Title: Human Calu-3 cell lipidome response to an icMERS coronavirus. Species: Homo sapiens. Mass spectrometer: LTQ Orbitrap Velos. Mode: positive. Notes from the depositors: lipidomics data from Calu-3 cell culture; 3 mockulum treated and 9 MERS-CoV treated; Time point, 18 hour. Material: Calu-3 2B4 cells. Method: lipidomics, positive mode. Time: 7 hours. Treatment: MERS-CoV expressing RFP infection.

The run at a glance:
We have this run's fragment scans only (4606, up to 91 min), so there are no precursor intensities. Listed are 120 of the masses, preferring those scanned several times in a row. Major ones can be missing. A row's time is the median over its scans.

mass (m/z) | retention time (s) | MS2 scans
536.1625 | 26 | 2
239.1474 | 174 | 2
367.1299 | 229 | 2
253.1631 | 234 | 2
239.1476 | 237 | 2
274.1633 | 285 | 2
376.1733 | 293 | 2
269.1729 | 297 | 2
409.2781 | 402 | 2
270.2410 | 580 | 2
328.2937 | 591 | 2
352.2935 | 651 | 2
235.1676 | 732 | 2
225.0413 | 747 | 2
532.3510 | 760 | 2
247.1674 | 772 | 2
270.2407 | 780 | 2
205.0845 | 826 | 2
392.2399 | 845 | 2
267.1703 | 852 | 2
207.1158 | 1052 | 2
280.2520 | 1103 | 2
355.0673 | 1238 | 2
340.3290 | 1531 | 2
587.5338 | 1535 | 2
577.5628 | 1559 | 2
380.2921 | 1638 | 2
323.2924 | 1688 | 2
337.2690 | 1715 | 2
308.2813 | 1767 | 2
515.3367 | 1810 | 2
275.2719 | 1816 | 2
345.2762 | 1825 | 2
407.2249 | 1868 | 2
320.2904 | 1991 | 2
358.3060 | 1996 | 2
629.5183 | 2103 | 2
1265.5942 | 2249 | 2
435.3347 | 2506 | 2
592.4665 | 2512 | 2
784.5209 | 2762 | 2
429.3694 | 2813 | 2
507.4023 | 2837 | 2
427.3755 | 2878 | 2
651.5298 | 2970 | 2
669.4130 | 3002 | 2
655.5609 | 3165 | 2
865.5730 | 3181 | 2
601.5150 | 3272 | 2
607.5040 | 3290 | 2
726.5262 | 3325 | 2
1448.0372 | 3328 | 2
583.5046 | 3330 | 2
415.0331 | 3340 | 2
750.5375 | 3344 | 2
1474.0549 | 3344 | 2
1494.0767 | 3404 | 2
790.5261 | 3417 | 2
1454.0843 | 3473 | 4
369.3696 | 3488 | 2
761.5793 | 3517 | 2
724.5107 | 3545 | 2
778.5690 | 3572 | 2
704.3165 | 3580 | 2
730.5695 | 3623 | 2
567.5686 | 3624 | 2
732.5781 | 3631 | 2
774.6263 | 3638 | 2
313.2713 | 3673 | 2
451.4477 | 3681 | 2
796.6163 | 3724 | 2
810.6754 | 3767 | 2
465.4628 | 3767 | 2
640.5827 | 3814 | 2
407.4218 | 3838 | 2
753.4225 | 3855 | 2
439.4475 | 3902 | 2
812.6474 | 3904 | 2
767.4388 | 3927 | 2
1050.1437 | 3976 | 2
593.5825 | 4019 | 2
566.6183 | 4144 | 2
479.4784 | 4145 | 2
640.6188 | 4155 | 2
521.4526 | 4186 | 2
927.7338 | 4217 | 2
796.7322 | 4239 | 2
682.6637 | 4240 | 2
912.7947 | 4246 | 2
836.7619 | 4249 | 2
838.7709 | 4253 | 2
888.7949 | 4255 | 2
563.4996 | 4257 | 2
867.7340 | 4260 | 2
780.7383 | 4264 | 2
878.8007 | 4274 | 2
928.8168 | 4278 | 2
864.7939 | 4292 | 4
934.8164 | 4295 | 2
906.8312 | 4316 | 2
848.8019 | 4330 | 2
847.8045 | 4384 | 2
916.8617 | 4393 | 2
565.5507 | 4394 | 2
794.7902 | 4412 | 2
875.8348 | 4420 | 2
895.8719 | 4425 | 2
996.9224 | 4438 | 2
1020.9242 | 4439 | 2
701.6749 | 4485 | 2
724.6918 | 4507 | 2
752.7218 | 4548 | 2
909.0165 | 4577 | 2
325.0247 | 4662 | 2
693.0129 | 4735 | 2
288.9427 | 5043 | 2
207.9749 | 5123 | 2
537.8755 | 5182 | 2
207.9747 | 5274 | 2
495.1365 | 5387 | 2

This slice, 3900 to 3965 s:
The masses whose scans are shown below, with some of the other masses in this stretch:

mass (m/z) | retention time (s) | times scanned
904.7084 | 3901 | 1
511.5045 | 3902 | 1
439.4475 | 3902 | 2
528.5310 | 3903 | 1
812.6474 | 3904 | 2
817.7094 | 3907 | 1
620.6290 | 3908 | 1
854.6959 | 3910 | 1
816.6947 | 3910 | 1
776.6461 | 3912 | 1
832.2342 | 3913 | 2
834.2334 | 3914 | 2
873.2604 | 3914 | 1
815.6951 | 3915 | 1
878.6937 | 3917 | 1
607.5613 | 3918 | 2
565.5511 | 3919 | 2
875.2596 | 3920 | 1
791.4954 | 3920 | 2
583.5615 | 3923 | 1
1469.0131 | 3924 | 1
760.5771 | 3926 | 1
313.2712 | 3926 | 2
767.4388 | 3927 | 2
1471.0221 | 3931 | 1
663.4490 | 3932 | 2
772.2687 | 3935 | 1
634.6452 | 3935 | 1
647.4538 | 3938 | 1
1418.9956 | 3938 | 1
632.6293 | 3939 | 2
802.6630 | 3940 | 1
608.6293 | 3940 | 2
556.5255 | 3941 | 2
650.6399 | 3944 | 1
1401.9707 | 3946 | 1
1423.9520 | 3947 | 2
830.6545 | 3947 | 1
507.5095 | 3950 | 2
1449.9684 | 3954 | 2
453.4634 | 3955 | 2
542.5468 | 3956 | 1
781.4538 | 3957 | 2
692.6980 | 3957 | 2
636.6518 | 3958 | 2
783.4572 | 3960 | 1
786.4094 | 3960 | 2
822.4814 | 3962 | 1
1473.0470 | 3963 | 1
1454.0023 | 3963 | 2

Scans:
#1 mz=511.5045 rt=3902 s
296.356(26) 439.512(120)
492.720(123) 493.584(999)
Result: Likely inorganic or metal-containing ion.

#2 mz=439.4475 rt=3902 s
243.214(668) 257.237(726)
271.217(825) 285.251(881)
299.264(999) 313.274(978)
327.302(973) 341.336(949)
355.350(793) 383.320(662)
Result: The ion is C29H59O2+. A better scan would help confirm this. Much of the strong signal is not assigned to this ion.

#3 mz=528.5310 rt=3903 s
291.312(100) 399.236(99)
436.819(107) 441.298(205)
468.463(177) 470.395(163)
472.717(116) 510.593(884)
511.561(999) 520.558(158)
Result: Ion formula probably C33H70NO3+. A better scan would help confirm this.

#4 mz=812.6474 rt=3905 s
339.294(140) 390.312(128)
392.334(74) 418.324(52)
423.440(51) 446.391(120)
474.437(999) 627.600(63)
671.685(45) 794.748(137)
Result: The ion is C47H91NO7P+. A better scan would help confirm this.

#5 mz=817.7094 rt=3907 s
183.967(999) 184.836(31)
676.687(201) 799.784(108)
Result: Ion formula probably C47H98N2O6P+.

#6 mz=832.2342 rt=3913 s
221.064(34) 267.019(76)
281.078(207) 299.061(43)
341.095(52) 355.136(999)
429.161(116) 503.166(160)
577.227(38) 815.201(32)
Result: Likely siloxane background ion. A better scan would help confirm this.

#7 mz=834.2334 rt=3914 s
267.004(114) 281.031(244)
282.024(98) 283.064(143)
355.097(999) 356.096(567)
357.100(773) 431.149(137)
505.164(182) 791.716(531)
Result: Likely siloxane background ion. A better scan would help confirm this.

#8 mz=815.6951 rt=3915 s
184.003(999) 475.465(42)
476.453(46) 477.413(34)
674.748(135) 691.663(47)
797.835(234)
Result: Ion formula probably C47H96N2O6P+.

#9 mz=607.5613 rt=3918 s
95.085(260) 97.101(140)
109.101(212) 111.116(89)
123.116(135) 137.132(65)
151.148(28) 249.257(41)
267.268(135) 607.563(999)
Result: Assigned product ions: 123.116 C9H15+, 109.101 C8H13+, 97.101 C7H13+, 95.085 C7H11+. The ion is C39H75O4+. Class: Glycerolipids.

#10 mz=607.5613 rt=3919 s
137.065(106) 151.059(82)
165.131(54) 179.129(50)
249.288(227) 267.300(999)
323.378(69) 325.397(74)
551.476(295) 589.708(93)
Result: The ion is C39H75O4+. A better scan would help confirm this.

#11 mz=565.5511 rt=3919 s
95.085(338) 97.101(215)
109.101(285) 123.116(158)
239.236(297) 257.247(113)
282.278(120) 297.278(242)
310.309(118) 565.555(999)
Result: Small ions: 123.116 C9H15+, 109.101 C8H13+, 97.101 C7H13+, 95.085 C7H11+. Formula candidates: C37H73O3+, score 0.79. The first would be C37H72O3 as [M+H]+. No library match.

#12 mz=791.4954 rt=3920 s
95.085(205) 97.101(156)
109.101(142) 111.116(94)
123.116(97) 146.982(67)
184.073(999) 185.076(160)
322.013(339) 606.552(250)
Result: Small ions: 123.116 C9H15+, 111.116 C8H15+, 109.101 C8H13+, 97.101 C7H13+, 95.085 C7H11+. No confident formula. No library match.

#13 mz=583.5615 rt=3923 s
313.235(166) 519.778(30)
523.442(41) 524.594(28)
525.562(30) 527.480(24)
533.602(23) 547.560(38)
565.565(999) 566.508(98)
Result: Ion formula probably C37H75O4+. A better scan would help confirm this.

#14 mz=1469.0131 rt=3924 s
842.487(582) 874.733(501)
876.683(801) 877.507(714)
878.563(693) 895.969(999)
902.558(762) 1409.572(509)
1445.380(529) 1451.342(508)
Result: Ion formula probably C81H148NO17P2+. Much of the strong signal is not assigned to this ion.

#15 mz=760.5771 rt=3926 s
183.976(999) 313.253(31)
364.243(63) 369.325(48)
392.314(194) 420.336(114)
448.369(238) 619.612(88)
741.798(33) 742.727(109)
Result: A weak lead: PC 34:1, C42H82NO8P, [M+H]+. A better scan would help confirm this.

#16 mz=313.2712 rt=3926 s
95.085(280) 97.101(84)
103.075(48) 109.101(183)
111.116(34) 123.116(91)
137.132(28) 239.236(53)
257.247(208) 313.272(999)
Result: Fragment formulas: 257.247 C16H33O2+, 109.101 C8H13+, 95.085 C7H11+. The ion is C19H37O3+. Class: Glycerolipids.

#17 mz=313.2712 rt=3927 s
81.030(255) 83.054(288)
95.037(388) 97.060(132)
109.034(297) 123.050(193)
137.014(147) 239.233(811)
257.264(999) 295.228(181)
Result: Ion formula probably C19H37O3+. A better scan would help confirm this. Much of the strong signal is not assigned to this ion.

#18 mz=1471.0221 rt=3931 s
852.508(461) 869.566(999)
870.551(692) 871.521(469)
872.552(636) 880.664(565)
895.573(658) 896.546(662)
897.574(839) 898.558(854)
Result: Ion formula probably C81H150NO17P2+. A better scan would help confirm this. Much of the strong signal is not assigned to this ion.

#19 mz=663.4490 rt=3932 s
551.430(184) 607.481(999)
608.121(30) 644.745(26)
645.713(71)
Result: The ion is C42H64O4P+. A better scan would help confirm this. Much of the strong signal is not assigned to this ion.

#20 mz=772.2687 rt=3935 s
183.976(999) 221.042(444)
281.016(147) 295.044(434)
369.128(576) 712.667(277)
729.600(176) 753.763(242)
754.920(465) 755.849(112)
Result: Likely siloxane background ion. A better scan would help confirm this.

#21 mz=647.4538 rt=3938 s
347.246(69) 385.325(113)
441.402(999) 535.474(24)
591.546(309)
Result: The ion is C42H64O3P+. A better scan would help confirm this.

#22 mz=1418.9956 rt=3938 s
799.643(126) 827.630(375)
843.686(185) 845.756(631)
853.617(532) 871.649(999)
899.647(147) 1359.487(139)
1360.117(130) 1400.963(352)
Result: Ion formula probably C77H146NO17P2+. Much of the strong signal is not assigned to this ion.

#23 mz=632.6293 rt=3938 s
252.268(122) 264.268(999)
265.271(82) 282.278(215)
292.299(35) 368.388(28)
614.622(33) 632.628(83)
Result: Assigned ions: 282.278 C18H36NO+, 264.268 C18H34N+, 252.268 C17H34N+. ceramide; Cer 18:1;O2/24:0; C42H83NO3; [M+H-H2O]+.

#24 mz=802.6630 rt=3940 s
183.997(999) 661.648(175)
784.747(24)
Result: Neutral losses: C2H8NO4P to 661.648. Ion formula probably C46H93NO7P+. A better scan would help confirm this. Much of the strong signal is not assigned to this ion.

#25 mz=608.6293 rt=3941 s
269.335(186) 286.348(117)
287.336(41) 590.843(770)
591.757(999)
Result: The ion is C40H82NO2+. A better scan would help confirm this. Much of the strong signal is not assigned to this ion.

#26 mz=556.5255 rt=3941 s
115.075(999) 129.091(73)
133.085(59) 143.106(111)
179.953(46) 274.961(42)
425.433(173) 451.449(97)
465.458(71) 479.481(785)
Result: Fragment formulas: 479.481 C32H63O2+, 451.449 C30H59O2+, 425.433 C28H57O2+, 143.106 C8H15O2+, 129.091 C7H13O2+, 115.075 C6H11O2+. Ion formula probably C34H70NO4+. Class: Fatty Acyls.

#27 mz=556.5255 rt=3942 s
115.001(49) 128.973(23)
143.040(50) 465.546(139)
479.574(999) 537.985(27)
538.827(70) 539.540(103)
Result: Ion formula probably C34H70NO4+. A better scan would help confirm this. Much of the strong signal is not assigned to this ion.

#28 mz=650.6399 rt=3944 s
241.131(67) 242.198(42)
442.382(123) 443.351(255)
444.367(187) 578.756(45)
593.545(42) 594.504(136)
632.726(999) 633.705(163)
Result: The ion is C42H84NO3+. A better scan would help confirm this.

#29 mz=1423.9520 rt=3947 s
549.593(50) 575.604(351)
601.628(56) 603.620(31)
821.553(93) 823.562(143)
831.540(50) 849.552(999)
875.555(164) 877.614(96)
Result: Ion formula probably C77H142NaO17P2+. A better scan would help confirm this. Much of the strong signal is not assigned to this ion.

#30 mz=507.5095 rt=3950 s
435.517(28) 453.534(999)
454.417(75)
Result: Ion formula probably C34H67O2+. A better scan would help confirm this. Much of the strong signal is not assigned to this ion.

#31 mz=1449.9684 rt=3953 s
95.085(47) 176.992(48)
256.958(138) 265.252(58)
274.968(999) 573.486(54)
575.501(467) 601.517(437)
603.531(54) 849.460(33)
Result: Assigned product ions: 274.968 C3H10NaO9P2+, 265.252 C18H33O+, 256.958 C3H8NaO8P2+. Ion formula probably C79H144NaO17P2+.

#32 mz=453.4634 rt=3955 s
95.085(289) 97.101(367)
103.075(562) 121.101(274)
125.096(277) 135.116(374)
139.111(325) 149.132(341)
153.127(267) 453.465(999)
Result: Fragments: 149.132 C11H17+, 135.116 C10H15+, 103.075 C5H11O2+, 97.101 C7H13+. [M+H]+ of C30H60O2; a weak lead is methyl nonacosanoate, CCCCCCCCCCCCCCCCCCCCCCCCCCCCC(=O)OC or something close to it. Class: Fatty Acyls.
Structure candidates for C30H60O2 [M+H]+, most likely first:
  methyl nonacosanoate, CCCCCCCCCCCCCCCCCCCCCCCCCCCCC(=O)OC, p=0.37
  ethyl octacosanoate, CCCCCCCCCCCCCCCCCCCCCCCCCCCC(=O)OCC, p=0.06
  Octyl docosanoate, CCCCCCCCCCCCCCCCCCCCCC(=O)OCCCCCCCC, p=0.04
  other, p=0.53

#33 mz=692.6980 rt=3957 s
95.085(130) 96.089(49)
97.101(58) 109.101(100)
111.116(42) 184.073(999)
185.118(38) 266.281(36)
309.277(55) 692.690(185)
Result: Small ions: 109.101 C8H13+, 97.101 C7H13+, 95.085 C7H11+. No confident formula. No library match.

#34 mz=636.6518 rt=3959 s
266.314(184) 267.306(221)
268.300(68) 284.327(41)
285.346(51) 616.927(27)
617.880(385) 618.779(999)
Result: Likely inorganic or metal-containing ion. A better scan would help confirm this.

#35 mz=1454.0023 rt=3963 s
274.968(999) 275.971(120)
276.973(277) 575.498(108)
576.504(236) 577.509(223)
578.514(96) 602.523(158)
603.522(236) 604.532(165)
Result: Ion formula probably C81H147O17P2+. This ion alone may not settle the call.

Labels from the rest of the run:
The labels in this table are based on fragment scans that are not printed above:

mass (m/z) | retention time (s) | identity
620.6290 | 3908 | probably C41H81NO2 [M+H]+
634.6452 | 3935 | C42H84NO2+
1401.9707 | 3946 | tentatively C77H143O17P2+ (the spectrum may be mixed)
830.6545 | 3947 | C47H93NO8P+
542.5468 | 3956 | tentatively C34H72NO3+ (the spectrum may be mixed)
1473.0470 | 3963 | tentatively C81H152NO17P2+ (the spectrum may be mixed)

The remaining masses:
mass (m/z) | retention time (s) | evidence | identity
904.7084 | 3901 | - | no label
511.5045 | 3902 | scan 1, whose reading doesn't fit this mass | no label
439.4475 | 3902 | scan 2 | probably C29H59O2+ (the spectrum may be mixed)
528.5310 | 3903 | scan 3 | tentatively C33H70NO3+
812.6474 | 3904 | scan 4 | probably C47H91NO7P+
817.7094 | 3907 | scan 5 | tentatively C47H98N2O6P+
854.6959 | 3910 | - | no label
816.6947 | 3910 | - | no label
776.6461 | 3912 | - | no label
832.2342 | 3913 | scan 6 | probably a siloxane background ion
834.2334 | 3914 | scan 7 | probably a siloxane background ion
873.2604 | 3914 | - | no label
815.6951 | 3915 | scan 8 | tentatively C47H96N2O6P+
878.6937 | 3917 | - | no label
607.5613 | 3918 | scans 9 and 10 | C39H75O4+
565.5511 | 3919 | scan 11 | no label
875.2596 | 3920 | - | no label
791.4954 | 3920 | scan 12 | no label
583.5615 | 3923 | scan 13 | tentatively C37H75O4+
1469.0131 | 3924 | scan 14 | tentatively C81H148NO17P2+ (the spectrum may be mixed)
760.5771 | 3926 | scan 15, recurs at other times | tentatively PC 34:1, C42H82NO8P [M+H]+ (perhaps background, or a peak's tail)
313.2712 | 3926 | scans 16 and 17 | C19H37O3+
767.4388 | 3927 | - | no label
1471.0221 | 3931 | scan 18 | tentatively C81H150NO17P2+ (the spectrum may be mixed)
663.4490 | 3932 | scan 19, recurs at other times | probably C42H64O4P+ (the spectrum may be mixed) (perhaps background, or a peak's tail)
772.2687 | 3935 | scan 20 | probably a siloxane background ion
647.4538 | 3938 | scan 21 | probably C42H64O3P+
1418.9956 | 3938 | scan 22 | tentatively C77H146NO17P2+ (the spectrum may be mixed)
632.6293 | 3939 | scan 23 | Cer 18:1;O2/24:0, C42H83NO3 [M+H-H2O]+
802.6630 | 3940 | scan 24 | tentatively C46H93NO7P+ (the spectrum may be mixed)
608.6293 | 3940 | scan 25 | probably C40H82NO2+ (the spectrum may be mixed)
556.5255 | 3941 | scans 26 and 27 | tentatively C34H70NO4+
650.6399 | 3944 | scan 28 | probably C42H84NO3+
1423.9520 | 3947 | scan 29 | tentatively C77H142NaO17P2+ (the spectrum may be mixed)
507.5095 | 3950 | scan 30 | tentatively C34H67O2+ (the spectrum may be mixed)
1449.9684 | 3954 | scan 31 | tentatively C79H144NaO17P2+
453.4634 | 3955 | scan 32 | tentatively methyl nonacosanoate or an isomer, C30H60O2 [M+H]+
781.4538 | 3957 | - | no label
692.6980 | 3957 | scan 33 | no label
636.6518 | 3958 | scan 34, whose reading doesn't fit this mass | no label
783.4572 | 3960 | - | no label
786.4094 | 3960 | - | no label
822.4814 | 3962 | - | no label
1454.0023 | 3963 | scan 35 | tentatively C81H147O17P2+